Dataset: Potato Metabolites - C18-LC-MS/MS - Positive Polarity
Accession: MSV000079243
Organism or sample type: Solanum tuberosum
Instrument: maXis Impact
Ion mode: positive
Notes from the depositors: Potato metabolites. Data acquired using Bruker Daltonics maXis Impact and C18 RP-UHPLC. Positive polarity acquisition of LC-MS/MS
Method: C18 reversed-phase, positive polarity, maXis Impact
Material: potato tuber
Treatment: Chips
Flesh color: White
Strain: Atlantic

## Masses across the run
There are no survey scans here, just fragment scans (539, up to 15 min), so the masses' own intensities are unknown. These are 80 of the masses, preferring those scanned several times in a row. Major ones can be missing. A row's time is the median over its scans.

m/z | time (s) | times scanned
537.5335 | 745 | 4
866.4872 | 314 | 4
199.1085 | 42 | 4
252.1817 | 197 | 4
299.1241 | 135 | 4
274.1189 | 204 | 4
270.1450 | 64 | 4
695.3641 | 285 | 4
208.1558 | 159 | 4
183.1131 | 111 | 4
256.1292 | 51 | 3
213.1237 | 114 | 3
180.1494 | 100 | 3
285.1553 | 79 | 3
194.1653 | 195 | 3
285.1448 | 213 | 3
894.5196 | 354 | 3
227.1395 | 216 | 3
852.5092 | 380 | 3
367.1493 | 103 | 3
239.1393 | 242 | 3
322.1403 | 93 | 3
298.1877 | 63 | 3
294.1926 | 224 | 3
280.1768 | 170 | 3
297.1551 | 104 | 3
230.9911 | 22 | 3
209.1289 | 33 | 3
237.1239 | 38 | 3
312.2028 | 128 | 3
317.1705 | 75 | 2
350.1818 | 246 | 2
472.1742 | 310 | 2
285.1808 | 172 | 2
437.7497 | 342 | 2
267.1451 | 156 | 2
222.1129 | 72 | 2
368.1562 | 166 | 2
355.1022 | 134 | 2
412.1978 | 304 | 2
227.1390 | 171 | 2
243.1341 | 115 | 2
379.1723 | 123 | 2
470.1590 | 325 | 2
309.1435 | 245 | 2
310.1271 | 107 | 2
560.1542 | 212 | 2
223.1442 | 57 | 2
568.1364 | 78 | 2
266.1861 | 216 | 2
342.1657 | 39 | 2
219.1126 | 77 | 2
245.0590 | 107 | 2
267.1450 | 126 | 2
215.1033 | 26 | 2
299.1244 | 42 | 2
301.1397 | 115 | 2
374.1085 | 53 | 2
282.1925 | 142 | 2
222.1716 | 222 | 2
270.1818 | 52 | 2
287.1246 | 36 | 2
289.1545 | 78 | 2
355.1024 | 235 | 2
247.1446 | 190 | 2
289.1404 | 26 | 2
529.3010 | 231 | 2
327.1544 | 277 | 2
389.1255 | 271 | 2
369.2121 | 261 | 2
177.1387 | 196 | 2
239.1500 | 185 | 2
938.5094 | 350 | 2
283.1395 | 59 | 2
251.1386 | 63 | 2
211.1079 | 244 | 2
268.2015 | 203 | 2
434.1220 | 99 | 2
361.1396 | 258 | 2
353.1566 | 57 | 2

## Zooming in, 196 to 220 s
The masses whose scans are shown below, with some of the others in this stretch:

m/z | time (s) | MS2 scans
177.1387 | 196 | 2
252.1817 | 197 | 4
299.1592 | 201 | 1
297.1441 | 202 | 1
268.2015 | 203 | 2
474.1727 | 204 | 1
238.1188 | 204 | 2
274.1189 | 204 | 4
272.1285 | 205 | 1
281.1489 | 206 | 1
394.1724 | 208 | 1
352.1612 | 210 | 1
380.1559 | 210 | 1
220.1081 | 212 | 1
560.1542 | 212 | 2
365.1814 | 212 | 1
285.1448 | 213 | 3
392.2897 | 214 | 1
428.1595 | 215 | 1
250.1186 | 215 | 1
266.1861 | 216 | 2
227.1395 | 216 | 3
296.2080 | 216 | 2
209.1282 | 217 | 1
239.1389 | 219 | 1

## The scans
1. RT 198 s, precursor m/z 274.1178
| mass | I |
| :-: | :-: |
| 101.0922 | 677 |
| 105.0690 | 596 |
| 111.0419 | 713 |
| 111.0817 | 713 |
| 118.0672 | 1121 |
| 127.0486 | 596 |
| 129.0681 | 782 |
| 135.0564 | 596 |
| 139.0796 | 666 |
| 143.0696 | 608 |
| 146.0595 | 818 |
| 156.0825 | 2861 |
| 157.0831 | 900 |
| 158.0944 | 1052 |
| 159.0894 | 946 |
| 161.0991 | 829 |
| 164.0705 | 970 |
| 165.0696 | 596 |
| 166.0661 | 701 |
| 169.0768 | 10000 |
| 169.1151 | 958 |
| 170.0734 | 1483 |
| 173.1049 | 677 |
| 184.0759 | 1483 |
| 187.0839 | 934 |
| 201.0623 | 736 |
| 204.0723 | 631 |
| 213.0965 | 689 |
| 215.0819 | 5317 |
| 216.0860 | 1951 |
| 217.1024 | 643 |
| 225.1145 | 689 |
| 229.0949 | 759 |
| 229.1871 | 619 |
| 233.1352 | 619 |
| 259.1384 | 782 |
Ion C14H16N3O3+, likely [M+H]+ of C14H15N3O3; structure open. This scan alone may not settle the call. Estimated probability 0.83.
Candidates for C14H15N3O3 [M+H]+, with the chance of each: NC(=O)CC1NC(C(=O)O)Cc2c1[nH]c1ccccc21 (in silico) 0.18; other 0.82
Peak formulas, by exact mass: m/z 105.0690 C8H9+ (C6H7N3O3 lost); m/z 135.0564 C7H7N2O+ (C7H9NO2 lost); m/z 143.0696 C7H11O3+ (C7H5N3 lost); m/z 146.0595 C9H8NO+ (C5H8N2O2 lost); m/z 164.0705 C9H10NO2+ (C5H6N2O lost); m/z 165.0696 C13H9+ (CH7N3O3 lost); m/z 166.0661 C12H8N+ (C2H8N2O3 lost); m/z 169.0768 C11H9N2+ (C3H7NO3 lost); m/z 170.0734 C12H10O+•; m/z 184.0759 C12H10NO+ (C2H6N2O2 lost); m/z 215.0819 C12H11N2O2+ (C2H5NO lost)

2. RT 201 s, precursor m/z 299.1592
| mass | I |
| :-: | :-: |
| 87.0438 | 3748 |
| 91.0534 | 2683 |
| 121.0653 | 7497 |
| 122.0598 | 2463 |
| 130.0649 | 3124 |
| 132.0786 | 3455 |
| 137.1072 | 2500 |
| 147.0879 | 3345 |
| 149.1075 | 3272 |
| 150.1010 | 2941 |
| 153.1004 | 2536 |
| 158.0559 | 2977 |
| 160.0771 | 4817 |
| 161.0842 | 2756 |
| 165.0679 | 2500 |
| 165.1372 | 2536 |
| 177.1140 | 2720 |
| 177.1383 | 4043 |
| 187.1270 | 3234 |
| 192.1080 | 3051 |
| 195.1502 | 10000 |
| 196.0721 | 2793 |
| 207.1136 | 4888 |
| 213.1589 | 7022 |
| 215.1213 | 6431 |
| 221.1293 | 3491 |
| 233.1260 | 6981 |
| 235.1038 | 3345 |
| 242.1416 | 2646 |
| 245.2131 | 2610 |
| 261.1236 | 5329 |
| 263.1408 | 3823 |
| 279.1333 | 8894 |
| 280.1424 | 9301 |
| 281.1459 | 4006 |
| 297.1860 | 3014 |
Neutral losses: C3H2O3 to 213.1589, C6H10O4 to 153.1004, C6H10O5 to 137.1072. Formula candidates: C14H23N2O5+, score 0.60. The first would be C14H22N2O5 as [M+H]+. Under C14H23N2O5+: assigned product ions: 263.1408 C14H19N2O3+, 221.1293 C12H17N2O2+, 213.1589 C11H21N2O2+, 207.1136 C11H15N2O2+, 195.1502 C11H19N2O+, 177.1383 C11H17N2+, 165.1372 C10H17N2+, 149.1075 C9H13N2+, 137.1072 C8H13N2+, 130.0649 C9H8N+, 122.0598 C7H8NO+, 121.0653 C8H9O+, 91.0534 C7H7+, 87.0438 C4H7O2+.

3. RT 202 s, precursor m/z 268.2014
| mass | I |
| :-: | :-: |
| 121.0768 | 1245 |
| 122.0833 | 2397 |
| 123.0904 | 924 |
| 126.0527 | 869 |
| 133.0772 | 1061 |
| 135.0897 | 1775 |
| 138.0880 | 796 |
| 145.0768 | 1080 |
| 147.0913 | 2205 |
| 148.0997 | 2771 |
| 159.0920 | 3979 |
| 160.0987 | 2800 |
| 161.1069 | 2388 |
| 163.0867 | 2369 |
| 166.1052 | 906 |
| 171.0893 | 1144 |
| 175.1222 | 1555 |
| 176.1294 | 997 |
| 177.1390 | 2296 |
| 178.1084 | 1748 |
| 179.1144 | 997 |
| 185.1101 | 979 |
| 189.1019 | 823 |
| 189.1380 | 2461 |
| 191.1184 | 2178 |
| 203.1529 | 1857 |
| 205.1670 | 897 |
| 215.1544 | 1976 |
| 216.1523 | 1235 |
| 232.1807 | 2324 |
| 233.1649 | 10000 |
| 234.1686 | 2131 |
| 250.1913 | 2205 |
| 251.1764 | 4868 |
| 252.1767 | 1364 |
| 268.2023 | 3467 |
Ion C14H26N3O2+, likely [M+H]+ of C14H25N3O2; structure open. Estimated probability 0.83.
Peak formulas, by exact mass: m/z 121.0768 C7H9N2+ (C7H17NO2 lost); m/z 122.0833 C7H10N2+•; m/z 123.0904 C7H11N2+ (C7H15NO2 lost); m/z 145.0768 C9H9N2+; m/z 147.0913 C9H11N2+; m/z 148.0997 C9H12N2+•; m/z 175.1222 C11H15N2+; m/z 177.1390 C11H17N2+ (C3H9NO2 lost); m/z 189.1380 C12H17N2+; m/z 191.1184 C11H15N2O+; m/z 203.1529 C13H19N2+; m/z 215.1544 C14H19N2+ (2 H2O + NH3 lost); m/z 232.1807 C14H22N3+ (2 H2O lost); m/z 233.1649 C14H21N2O+ (H2O + NH3 lost); m/z 250.1913 C14H24N3O+ (H2O lost); m/z 251.1764 C14H23N2O2+ (NH3 lost); m/z 268.2023 C14H26N3O2+ precursor

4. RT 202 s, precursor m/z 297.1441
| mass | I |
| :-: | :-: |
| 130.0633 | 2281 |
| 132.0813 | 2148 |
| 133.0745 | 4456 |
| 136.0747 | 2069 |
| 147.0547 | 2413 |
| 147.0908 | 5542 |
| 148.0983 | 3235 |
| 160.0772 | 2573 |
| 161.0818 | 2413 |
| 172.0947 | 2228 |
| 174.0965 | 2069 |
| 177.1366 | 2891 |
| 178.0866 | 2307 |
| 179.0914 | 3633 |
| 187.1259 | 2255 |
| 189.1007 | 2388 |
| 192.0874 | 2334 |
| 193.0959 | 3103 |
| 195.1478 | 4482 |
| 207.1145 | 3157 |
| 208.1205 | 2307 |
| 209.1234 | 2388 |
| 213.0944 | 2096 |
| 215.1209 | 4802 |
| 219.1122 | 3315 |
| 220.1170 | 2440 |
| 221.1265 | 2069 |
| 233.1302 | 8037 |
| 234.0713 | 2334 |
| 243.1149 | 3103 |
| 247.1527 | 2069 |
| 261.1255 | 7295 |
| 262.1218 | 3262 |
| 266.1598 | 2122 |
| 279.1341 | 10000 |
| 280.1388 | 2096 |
Tentative composition C14H21N2O5+. Estimated probability 0.62.
Peak formulas, by exact mass: m/z 132.0813 C9H10N+ (C5H11NO5 lost); m/z 136.0747 C8H10NO+ (C6H11NO4 lost); m/z 147.0547 C8H7N2O+ (C6H14O4 lost); m/z 147.0908 C9H11N2+ (C5H10O5 lost); m/z 148.0983 C9H12N2+•; m/z 161.0818 C7H13O4+ (C7H8N2O lost); m/z 178.0866 C10H12NO2+ (C4H9NO3 lost); m/z 179.0914 C7H15O5+ (C7H6N2 lost); m/z 189.1007 C11H13N2O+ (C3H8O4 lost); m/z 192.0874 C7H14NO5+ (C7H7N lost); m/z 193.0959 C10H13N2O2+ (C4H8O3 lost); m/z 195.1478 C11H19N2O+ (C3H2O4 lost); m/z 208.1205 C11H16N2O2+•; m/z 219.1122 C12H15N2O2+ (C2H6O3 lost); m/z 220.1170 C9H18NO5+ (C5H3N lost); m/z 279.1341 C14H19N2O4+ (H2O lost)

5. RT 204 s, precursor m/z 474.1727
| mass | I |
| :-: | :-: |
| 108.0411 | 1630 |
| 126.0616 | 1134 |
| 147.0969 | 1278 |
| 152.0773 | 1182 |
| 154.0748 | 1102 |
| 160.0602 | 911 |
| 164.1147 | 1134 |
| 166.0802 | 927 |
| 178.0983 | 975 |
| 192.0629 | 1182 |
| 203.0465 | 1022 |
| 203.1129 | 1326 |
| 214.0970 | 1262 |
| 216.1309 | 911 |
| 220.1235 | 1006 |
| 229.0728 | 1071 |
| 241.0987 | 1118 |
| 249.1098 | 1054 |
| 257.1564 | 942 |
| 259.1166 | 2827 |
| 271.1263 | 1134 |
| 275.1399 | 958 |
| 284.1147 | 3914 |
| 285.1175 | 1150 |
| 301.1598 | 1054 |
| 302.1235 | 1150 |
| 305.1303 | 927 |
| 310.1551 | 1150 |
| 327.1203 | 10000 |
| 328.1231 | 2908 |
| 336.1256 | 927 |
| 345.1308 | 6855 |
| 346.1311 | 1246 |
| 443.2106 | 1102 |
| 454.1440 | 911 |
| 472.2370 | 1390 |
Tentatively Folinic acid, Nc1nc(=O)c2c([nH]1)NCC(CNc1ccc(C(=O)NC(CCC(=O)O)C(=O)O)cc1)N2C=O or a related isomer (C20H23N7O7, [M+H]+). Estimated probability 0.55.
Candidates for C20H23N7O7 [M+H]+, with the chance of each: Folinic acid, Nc1nc(=O)c2c([nH]1)NCC(CNc1ccc(C(=O)NC(CCC(=O)O)C(=O)O)cc1)N2C=O 0.34; 10-Formyltetrahydrofolate, Nc1nc2c(c(=O)[nH]1)NC(CN(C=O)c1ccc(C(=O)NC(CCC(=O)O)C(=O)O)cc1)CN2 0.24; CN1C(=O)c2nc(N)nc(=O)n2CC1CNc1ccc(C(=O)NC(CCC(=O)O)C(=O)O)cc1 0.08; other 0.34
Peak formulas, by exact mass: m/z 160.0602 C6H10NO4+; m/z 178.0983 C9H12N3O+; m/z 203.0465 C10H7N2O3+; m/z 203.1129 C7H15N4O3+; m/z 214.0970 C12H12N3O+; m/z 229.0728 C11H9N4O2+; m/z 241.0987 C14H13N2O2+; m/z 275.1399 C15H19N2O3+ (C5H5N5O4 lost); m/z 310.1551 C18H20N3O2+ (C2H4N4O5 lost); m/z 336.1256 C9H18N7O7+ (C11H6 lost); m/z 345.1308 C15H17N6O4+ (C5H7NO3 lost); m/z 346.1311 C19H16N5O2+

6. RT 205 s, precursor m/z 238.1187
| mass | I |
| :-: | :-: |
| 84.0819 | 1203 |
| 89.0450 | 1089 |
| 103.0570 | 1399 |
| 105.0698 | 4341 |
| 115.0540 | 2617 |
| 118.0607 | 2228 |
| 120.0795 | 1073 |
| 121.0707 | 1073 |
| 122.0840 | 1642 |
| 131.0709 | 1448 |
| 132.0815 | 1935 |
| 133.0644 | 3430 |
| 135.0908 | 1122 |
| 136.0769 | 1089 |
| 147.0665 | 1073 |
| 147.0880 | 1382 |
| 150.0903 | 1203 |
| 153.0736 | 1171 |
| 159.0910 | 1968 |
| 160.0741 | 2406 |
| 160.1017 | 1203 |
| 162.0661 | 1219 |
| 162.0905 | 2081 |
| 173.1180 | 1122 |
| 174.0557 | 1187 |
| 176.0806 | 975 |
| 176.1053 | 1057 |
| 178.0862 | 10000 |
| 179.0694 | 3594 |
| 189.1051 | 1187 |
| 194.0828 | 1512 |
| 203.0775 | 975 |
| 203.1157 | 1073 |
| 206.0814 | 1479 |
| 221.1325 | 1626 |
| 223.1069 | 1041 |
Low-mass fragments fit 132.0815 C9H10N+, 131.0709 C6H11O3+, 115.0540 C9H7+, 105.0698 C8H9+, 84.0819 C5H10N+. Formula candidates: C11H16N3O3+, score 0.37.

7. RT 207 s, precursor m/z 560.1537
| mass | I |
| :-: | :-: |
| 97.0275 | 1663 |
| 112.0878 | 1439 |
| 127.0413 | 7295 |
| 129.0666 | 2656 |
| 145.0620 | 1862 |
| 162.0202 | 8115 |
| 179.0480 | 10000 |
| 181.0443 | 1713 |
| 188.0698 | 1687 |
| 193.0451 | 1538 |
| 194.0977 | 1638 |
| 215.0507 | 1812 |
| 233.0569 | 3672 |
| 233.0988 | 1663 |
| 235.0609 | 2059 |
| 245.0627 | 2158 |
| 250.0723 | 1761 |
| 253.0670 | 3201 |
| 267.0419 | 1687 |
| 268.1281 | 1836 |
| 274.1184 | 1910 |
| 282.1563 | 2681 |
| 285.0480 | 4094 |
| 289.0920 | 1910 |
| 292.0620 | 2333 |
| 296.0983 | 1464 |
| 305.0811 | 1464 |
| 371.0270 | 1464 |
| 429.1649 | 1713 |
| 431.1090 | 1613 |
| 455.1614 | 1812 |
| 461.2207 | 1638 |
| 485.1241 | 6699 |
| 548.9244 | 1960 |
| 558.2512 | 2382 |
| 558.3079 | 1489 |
Tentative composition C22H30N3O12S+. Estimated probability 0.58.
Candidates for C22H29N3O12S [M+H]+, with the chance of each: COc1c(C(SCC(NC(=O)CCC(N)C(=O)O)C(=O)NCC(=O)O)C(O)C=O)cc2c(c1OC)OCO2 0.32; other 0.68
Peak formulas, by exact mass: m/z 97.0275 C5H5O2+; m/z 127.0413 C9H5N+•; m/z 129.0666 C5H9N2O2+; m/z 188.0698 C11H10NO2+; m/z 193.0451 C5H9N2O6+; m/z 194.0977 C14H12N+; m/z 233.0569 C11H9N2O4+; m/z 233.0988 C14H17OS+; m/z 235.0609 C12H11O5+; m/z 268.1281 C12H18N3O4+; m/z 274.1184 C14H16N3O3+; m/z 282.1563 C11H24NO7+; m/z 289.0920 C12H17O8+; m/z 296.0983 C10H18NO9+; m/z 429.1649 C19H27NO10+•; m/z 455.1614 C21H29NO8S+•; m/z 485.1241 C20H25N2O10S+ (C2H5NO2 lost)

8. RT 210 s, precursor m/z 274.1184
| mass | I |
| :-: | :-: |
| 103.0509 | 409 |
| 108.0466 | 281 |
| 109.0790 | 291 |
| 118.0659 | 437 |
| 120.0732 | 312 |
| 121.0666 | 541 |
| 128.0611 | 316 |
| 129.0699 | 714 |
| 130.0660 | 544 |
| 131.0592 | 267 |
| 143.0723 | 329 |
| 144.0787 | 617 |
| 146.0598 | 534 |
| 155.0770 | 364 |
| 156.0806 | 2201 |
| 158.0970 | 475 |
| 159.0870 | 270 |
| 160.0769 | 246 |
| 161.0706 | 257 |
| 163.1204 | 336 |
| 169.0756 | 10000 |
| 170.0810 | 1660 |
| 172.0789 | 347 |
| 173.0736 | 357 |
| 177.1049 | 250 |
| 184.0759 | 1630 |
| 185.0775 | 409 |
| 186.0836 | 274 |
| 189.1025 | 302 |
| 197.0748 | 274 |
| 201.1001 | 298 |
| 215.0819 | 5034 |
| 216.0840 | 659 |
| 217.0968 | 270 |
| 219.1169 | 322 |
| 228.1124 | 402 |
Ion formula C14H16N3O3+; adduct and structure open. Estimated probability 0.98.
Peak formulas, by exact mass: m/z 103.0509 C3H7N2O2+ (C11H9NO lost); m/z 118.0659 C8H8N+ (C6H8N2O3 lost); m/z 129.0699 C10H9+ (C4H7N3O3 lost); m/z 130.0660 C9H8N+ (C5H8N2O3 lost); m/z 146.0598 C9H8NO+ (C5H8N2O2 lost); m/z 156.0806 C11H10N+ (C3H6N2O3 lost); m/z 158.0970 C11H12N+ (C3H4N2O3 lost); m/z 169.0756 C11H9N2+ (C3H7NO3 lost); m/z 184.0759 C12H10NO+ (C2H6N2O2 lost); m/z 215.0819 C12H11N2O2+ (C2H5NO lost); m/z 228.1124 C13H14N3O+ (CH2O2 lost)

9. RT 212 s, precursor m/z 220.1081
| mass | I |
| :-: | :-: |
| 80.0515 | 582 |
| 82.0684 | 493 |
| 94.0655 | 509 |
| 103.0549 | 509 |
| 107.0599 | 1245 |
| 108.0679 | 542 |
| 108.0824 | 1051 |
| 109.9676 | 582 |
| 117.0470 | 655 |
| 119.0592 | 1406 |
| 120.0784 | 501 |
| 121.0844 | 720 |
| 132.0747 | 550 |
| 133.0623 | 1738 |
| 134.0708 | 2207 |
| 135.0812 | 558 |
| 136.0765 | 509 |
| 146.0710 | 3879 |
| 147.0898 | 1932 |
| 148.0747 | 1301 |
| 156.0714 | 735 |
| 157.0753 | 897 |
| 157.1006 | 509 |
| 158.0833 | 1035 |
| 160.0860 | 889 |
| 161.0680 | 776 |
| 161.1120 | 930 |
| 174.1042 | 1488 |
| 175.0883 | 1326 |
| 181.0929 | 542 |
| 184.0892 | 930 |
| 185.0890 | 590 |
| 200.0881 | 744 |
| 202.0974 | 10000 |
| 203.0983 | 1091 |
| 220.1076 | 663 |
Ion C11H14N3O2+, likely [M+H]+ of C11H13N3O2; structure open. Estimated probability 0.94.
Peak formulas, by exact mass: m/z 94.0655 C6H8N+ (C5H6N2O2 lost); m/z 103.0549 C8H7+ (C3H7N3O2 lost); m/z 107.0599 C6H7N2+ (C5H7NO2 lost); m/z 119.0592 C7H7N2+ (C4H7NO2 lost); m/z 133.0623 C7H7N3+•; m/z 134.0708 C7H8N3+ (C4H6O2 lost); m/z 135.0812 C9H11O+ (C2H3N3O lost); m/z 146.0710 C8H8N3+ (C3H6O2 lost); m/z 148.0747 C9H10NO+ (C2H4N2O lost); m/z 157.0753 C10H9N2+ (CH5NO2 lost); m/z 158.0833 C10H10N2+•; m/z 160.0860 C9H10N3+ (C2H4O2 lost); m/z 202.0974 C11H12N3O+ (H2O lost); m/z 220.1076 C11H14N3O2+ precursor

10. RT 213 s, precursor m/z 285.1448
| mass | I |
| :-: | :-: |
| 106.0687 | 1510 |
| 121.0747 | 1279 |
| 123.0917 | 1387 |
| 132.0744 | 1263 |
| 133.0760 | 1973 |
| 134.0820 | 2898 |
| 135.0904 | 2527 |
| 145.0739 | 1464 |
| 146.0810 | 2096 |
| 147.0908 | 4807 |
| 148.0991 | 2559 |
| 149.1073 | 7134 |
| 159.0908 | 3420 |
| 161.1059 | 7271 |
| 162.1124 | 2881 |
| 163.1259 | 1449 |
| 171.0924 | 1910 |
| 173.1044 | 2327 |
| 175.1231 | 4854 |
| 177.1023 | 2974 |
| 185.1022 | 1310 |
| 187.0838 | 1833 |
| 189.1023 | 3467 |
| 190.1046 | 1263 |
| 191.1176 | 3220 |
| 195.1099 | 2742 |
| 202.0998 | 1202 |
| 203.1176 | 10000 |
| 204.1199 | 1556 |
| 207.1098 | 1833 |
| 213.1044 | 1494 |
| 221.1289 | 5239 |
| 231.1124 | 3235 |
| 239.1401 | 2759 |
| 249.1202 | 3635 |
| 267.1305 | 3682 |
Ion C13H21N2O5+, likely [M+H]+ of C13H20N2O5; structure open. Estimated probability 0.91.
Peak formulas, by exact mass: m/z 121.0747 C7H9N2+ (C6H12O5 lost); m/z 123.0917 C7H11N2+ (C6H10O5 lost); m/z 133.0760 C8H9N2+ (C5H12O5 lost); m/z 134.0820 C5H12NO3+ (C8H9NO2 lost); m/z 135.0904 C8H11N2+ (C5H10O5 lost); m/z 146.0810 C6H12NO3+ (C7H9NO2 lost); m/z 147.0908 C9H11N2+ (C4H10O5 lost); m/z 148.0991 C9H12N2+•; m/z 149.1073 C9H13N2+ (C4H8O5 lost); m/z 159.0908 C10H11N2+; m/z 162.1124 C7H16NO3+ (C6H5NO2 lost); m/z 171.0924 C11H11N2+; m/z 175.1231 C11H15N2+ (C2H6O5 lost); m/z 177.1023 C10H13N2O+ (C3H8O4 lost); m/z 189.1023 C11H13N2O+; m/z 191.1176 C11H15N2O+ (C2H6O4 lost); m/z 203.1176 C12H15N2O+; m/z 221.1289 C12H17N2O2+ (CH2O2 + H2O lost); m/z 231.1124 C13H15N2O2+ (3 H2O lost); m/z 239.1401 C12H19N2O3+ (CH2O2 lost)

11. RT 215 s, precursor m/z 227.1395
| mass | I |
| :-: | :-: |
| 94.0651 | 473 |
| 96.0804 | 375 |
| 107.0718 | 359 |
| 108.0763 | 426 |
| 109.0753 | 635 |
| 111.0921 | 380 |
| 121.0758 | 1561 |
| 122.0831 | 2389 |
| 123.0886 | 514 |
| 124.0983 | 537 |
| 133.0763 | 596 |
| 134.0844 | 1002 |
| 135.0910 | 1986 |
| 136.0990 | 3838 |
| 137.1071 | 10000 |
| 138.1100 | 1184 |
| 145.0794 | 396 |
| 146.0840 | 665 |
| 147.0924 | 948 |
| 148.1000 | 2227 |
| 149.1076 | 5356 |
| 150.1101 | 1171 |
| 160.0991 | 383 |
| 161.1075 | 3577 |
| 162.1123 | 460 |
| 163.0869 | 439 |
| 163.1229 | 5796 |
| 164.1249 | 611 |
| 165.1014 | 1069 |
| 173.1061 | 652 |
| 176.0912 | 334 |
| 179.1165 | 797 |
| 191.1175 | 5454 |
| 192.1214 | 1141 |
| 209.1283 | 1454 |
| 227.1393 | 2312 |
Ion C11H19N2O3+, likely [M+H]+ of C11H18N2O3; structure open. Estimated probability 0.99.
Peak formulas, by exact mass: m/z 94.0651 C6H8N+ (C5H11NO3 lost); m/z 109.0753 C6H9N2+ (C5H10O3 lost); m/z 121.0758 C7H9N2+ (C4H10O3 lost); m/z 122.0831 C7H10N2+•; m/z 133.0763 C8H9N2+; m/z 134.0844 C8H10N2+•; m/z 135.0910 C8H11N2+ (C3H8O3 lost); m/z 136.0990 C8H12N2+•; m/z 137.1071 C8H13N2+ (C3H6O3 lost); m/z 147.0924 C9H11N2+; m/z 148.1000 C9H12N2+•; m/z 149.1076 C9H13N2+ (C2H6O3 lost); m/z 161.1075 C10H13N2+; m/z 163.0869 C9H11N2O+; m/z 163.1229 C10H15N2+ (CH2O2 + H2O lost); m/z 165.1014 C9H13N2O+ (C2H6O2 lost); m/z 173.1061 C11H13N2+ (3 H2O lost); m/z 179.1165 C10H15N2O+ (CH4O2 lost); m/z 191.1175 C11H15N2O+ (2 H2O lost); m/z 209.1283 C11H17N2O2+ (H2O lost); m/z 227.1393 C11H19N2O3+ precursor

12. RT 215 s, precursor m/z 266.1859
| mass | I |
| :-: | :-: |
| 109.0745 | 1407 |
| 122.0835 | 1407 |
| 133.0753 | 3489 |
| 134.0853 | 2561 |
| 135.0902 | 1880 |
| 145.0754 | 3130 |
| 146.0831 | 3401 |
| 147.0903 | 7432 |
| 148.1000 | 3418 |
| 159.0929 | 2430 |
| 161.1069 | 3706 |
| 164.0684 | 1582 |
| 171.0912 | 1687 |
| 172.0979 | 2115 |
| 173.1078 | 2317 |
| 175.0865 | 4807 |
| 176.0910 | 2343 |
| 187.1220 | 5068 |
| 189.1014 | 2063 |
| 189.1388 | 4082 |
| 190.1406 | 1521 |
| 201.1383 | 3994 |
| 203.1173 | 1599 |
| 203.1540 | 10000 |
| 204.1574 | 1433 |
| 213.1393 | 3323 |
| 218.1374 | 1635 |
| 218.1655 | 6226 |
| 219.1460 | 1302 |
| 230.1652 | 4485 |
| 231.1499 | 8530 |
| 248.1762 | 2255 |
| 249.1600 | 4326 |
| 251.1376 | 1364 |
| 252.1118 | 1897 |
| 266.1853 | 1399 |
Tentative composition C14H24N3O2+. Estimated probability 0.56.
Peak formulas, by exact mass: m/z 122.0835 C7H10N2+•; m/z 133.0753 C8H9N2+ (C6H15NO2 lost); m/z 145.0754 C9H9N2+; m/z 146.0831 C9H10N2+•; m/z 147.0903 C9H11N2+ (C5H13NO2 lost); m/z 148.1000 C9H12N2+•; m/z 161.1069 C10H13N2+ (C4H11NO2 lost); m/z 171.0912 C11H11N2+; m/z 173.1078 C11H13N2+; m/z 187.1220 C12H15N2+; m/z 189.1014 C11H13N2O+; m/z 189.1388 C12H17N2+ (C2H7NO2 lost); m/z 201.1383 C13H17N2+; m/z 203.1173 C12H15N2O+; m/z 203.1540 C13H19N2+ (CH5NO2 lost); m/z 213.1393 C14H17N2+ (2 H2O + NH3 lost); m/z 218.1655 C13H20N3+ (CH4O2 lost); m/z 230.1652 C14H20N3+ (2 H2O lost); m/z 231.1499 C14H19N2O+ (H2O + NH3 lost); m/z 248.1762 C14H22N3O+ (H2O lost); m/z 249.1600 C14H21N2O2+ (NH3 lost); m/z 266.1853 C14H24N3O2+ precursor

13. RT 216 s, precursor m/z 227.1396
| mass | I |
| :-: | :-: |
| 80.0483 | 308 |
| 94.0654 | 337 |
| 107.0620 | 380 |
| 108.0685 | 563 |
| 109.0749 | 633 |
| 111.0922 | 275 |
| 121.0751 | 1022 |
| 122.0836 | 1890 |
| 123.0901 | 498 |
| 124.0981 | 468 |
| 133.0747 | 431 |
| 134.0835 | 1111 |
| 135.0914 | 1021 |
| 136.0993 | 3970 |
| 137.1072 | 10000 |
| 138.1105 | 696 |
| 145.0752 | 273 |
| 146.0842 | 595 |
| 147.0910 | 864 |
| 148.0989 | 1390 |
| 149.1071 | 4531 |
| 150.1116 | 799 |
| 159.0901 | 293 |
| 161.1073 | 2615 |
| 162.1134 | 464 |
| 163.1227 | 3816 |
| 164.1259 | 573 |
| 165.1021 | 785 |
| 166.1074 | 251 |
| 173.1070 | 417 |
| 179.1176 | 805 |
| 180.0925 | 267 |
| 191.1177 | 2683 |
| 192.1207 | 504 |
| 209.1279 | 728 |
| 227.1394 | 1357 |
Ion C11H19N2O3+, likely [M+H]+ of C11H18N2O3; structure open. Estimated probability 1.00.
Peak formulas, by exact mass: m/z 109.0749 C6H9N2+ (C5H10O3 lost); m/z 121.0751 C7H9N2+ (C4H10O3 lost); m/z 122.0836 C7H10N2+•; m/z 133.0747 C8H9N2+; m/z 134.0835 C8H10N2+•; m/z 135.0914 C8H11N2+ (C3H8O3 lost); m/z 136.0993 C8H12N2+•; m/z 137.1072 C8H13N2+ (C3H6O3 lost); m/z 147.0910 C9H11N2+; m/z 148.0989 C9H12N2+•; m/z 149.1071 C9H13N2+ (C2H6O3 lost); m/z 161.1073 C10H13N2+; m/z 163.1227 C10H15N2+ (CH2O2 + H2O lost); m/z 165.1021 C9H13N2O+ (C2H6O2 lost); m/z 173.1070 C11H13N2+ (3 H2O lost); m/z 179.1176 C10H15N2O+ (CH4O2 lost); m/z 191.1177 C11H15N2O+ (2 H2O lost); m/z 209.1279 C11H17N2O2+ (H2O lost); m/z 227.1394 C11H19N2O3+ precursor

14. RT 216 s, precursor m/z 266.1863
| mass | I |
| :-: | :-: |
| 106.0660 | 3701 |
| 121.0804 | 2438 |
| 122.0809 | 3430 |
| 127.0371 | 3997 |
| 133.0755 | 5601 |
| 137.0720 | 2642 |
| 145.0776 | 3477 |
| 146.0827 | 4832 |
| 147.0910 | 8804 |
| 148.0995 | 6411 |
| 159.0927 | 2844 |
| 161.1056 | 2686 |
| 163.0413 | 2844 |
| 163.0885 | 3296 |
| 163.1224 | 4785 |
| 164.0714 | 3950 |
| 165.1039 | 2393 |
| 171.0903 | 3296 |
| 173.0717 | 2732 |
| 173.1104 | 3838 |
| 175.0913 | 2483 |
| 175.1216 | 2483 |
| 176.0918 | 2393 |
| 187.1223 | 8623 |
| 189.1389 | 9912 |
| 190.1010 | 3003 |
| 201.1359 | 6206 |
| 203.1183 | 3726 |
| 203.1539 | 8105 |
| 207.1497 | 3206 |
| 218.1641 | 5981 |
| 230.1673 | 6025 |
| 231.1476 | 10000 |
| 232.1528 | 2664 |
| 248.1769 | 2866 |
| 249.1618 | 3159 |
Tentative composition C14H24N3O2+. Estimated probability 0.56.
Peak formulas, by exact mass: m/z 106.0660 C7H8N+ (C7H16N2O2 lost); m/z 127.0371 C4H5N3O2+•; m/z 133.0755 C8H9N2+ (C6H15NO2 lost); m/z 137.0720 C7H9N2O+ (C7H15NO lost); m/z 146.0827 C9H10N2+•; m/z 147.0910 C9H11N2+ (C5H13NO2 lost); m/z 148.0995 C9H12N2+•; m/z 163.1224 C10H15N2+ (C4H9NO2 lost); m/z 164.0714 C9H10NO2+ (C5H14N2 lost); m/z 171.0903 C11H11N2+; m/z 175.1216 C11H15N2+ (C3H9NO2 lost); m/z 187.1223 C12H15N2+; m/z 189.1389 C12H17N2+ (C2H7NO2 lost); m/z 203.1183 C12H15N2O+; m/z 203.1539 C13H19N2+ (CH5NO2 lost); m/z 207.1497 C12H19N2O+ (C2H5NO lost); m/z 218.1641 C13H20N3+ (CH4O2 lost); m/z 231.1476 C14H19N2O+ (H2O + NH3 lost); m/z 248.1769 C14H22N3O+ (H2O lost)

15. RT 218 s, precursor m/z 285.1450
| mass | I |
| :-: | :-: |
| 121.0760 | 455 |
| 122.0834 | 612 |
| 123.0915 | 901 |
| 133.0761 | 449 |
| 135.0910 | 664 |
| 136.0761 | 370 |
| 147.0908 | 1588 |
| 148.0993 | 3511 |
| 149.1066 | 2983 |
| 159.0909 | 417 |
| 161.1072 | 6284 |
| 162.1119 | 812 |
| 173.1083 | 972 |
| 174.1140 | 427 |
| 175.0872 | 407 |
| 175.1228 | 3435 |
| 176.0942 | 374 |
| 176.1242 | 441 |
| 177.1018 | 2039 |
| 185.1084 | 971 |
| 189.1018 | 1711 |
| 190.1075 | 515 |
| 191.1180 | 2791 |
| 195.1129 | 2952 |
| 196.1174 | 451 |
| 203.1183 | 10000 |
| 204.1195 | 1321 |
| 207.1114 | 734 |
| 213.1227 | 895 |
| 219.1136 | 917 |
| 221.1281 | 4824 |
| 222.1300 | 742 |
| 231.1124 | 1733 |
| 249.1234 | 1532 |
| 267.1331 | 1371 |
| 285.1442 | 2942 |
Ion C13H21N2O5+, likely [M+H]+ of C13H20N2O5; structure open. Estimated probability 0.93.
Peak formulas, by exact mass: m/z 121.0760 C7H9N2+ (C6H12O5 lost); m/z 123.0915 C7H11N2+ (C6H10O5 lost); m/z 133.0761 C8H9N2+ (C5H12O5 lost); m/z 135.0910 C8H11N2+ (C5H10O5 lost); m/z 147.0908 C9H11N2+ (C4H10O5 lost); m/z 148.0993 C9H12N2+•; m/z 149.1066 C9H13N2+ (C4H8O5 lost); m/z 159.0909 C10H11N2+; m/z 161.1072 C10H13N2+ (C3H8O5 lost); m/z 173.1083 C11H13N2+; m/z 175.0872 C10H11N2O+; m/z 175.1228 C11H15N2+ (C2H6O5 lost); m/z 177.1018 C10H13N2O+ (C3H8O4 lost); m/z 185.1084 C12H13N2+; m/z 189.1018 C11H13N2O+; m/z 191.1180 C11H15N2O+ (C2H6O4 lost); m/z 195.1129 C10H15N2O2+ (C3H6O3 lost); m/z 203.1183 C12H15N2O+; m/z 207.1114 C11H15N2O2+ (C2H6O3 lost); m/z 213.1227 C10H17N2O3+ (C3H4O2 lost); m/z 219.1136 C12H15N2O2+; m/z 221.1281 C12H17N2O2+ (CH2O2 + H2O lost); m/z 231.1124 C13H15N2O2+ (3 H2O lost); m/z 249.1234 C13H17N2O3+ (2 H2O lost); m/z 267.1331 C13H19N2O4+ (H2O lost); m/z 285.1442 C13H21N2O5+ precursor

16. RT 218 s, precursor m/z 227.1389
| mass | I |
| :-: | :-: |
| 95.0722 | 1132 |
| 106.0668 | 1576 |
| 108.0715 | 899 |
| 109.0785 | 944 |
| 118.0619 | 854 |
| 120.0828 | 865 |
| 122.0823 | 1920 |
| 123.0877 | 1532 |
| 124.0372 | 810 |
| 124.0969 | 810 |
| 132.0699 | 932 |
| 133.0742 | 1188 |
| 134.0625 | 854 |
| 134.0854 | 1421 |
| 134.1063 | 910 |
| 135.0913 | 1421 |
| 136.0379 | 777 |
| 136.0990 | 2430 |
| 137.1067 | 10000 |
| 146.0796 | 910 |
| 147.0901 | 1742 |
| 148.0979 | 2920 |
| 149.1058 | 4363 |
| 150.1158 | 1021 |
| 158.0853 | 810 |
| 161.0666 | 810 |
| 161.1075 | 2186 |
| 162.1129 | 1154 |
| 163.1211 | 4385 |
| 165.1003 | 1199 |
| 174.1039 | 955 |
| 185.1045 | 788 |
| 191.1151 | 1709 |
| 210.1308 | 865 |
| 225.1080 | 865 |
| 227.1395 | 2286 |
Ion C11H19N2O3+, likely [M+H]+ of C11H18N2O3; structure open. Estimated probability 0.94.
Peak formulas, by exact mass: m/z 122.0823 C4H12NO3+ (C7H7N lost); m/z 135.0913 C8H11N2+ (C3H8O3 lost); m/z 136.0990 C8H12N2+•; m/z 137.1067 C8H13N2+ (C3H6O3 lost); m/z 148.0979 C6H14NO3+ (C5H5N lost); m/z 150.1158 C9H14N2+•; m/z 161.1075 C10H13N2+; m/z 162.1129 C7H16NO3+ (C4H3N lost); m/z 227.1395 C11H19N2O3+ precursor

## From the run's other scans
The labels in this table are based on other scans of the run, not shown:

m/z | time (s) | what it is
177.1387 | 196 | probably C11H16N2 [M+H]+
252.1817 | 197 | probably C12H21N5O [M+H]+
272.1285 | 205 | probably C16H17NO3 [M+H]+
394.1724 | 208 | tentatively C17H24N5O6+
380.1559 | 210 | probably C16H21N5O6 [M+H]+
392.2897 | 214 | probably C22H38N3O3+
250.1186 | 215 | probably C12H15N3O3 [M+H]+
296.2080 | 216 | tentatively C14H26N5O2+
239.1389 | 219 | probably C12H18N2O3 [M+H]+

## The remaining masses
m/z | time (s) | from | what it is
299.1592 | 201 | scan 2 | unassigned
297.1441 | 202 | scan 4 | tentatively C14H21N2O5+
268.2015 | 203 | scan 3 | probably C14H25N3O2 [M+H]+
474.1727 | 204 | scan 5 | tentatively Folinic acid or an isomer, C20H23N7O7 [M+H]+
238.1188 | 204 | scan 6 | unassigned
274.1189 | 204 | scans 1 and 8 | probably C14H15N3O3 [M+H]+
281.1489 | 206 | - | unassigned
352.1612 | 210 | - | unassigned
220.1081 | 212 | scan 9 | probably C11H13N3O2 [M+H]+
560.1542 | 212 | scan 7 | tentatively C22H30N3O12S+
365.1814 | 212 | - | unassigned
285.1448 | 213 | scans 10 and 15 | probably C13H20N2O5 [M+H]+
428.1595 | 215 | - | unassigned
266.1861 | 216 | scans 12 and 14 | tentatively C14H24N3O2+
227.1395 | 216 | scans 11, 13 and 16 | probably C11H18N2O3 [M+H]+
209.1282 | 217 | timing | probably [M+H-H2O]+ of the molecule that gives 227.1395 (C11H18N2O3)

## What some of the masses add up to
- At 216 s, 2 masses probably come from one molecule, C11H18N2O3: 227.1395 [M+H]+ and 209.1282 [M+H-H2O]+.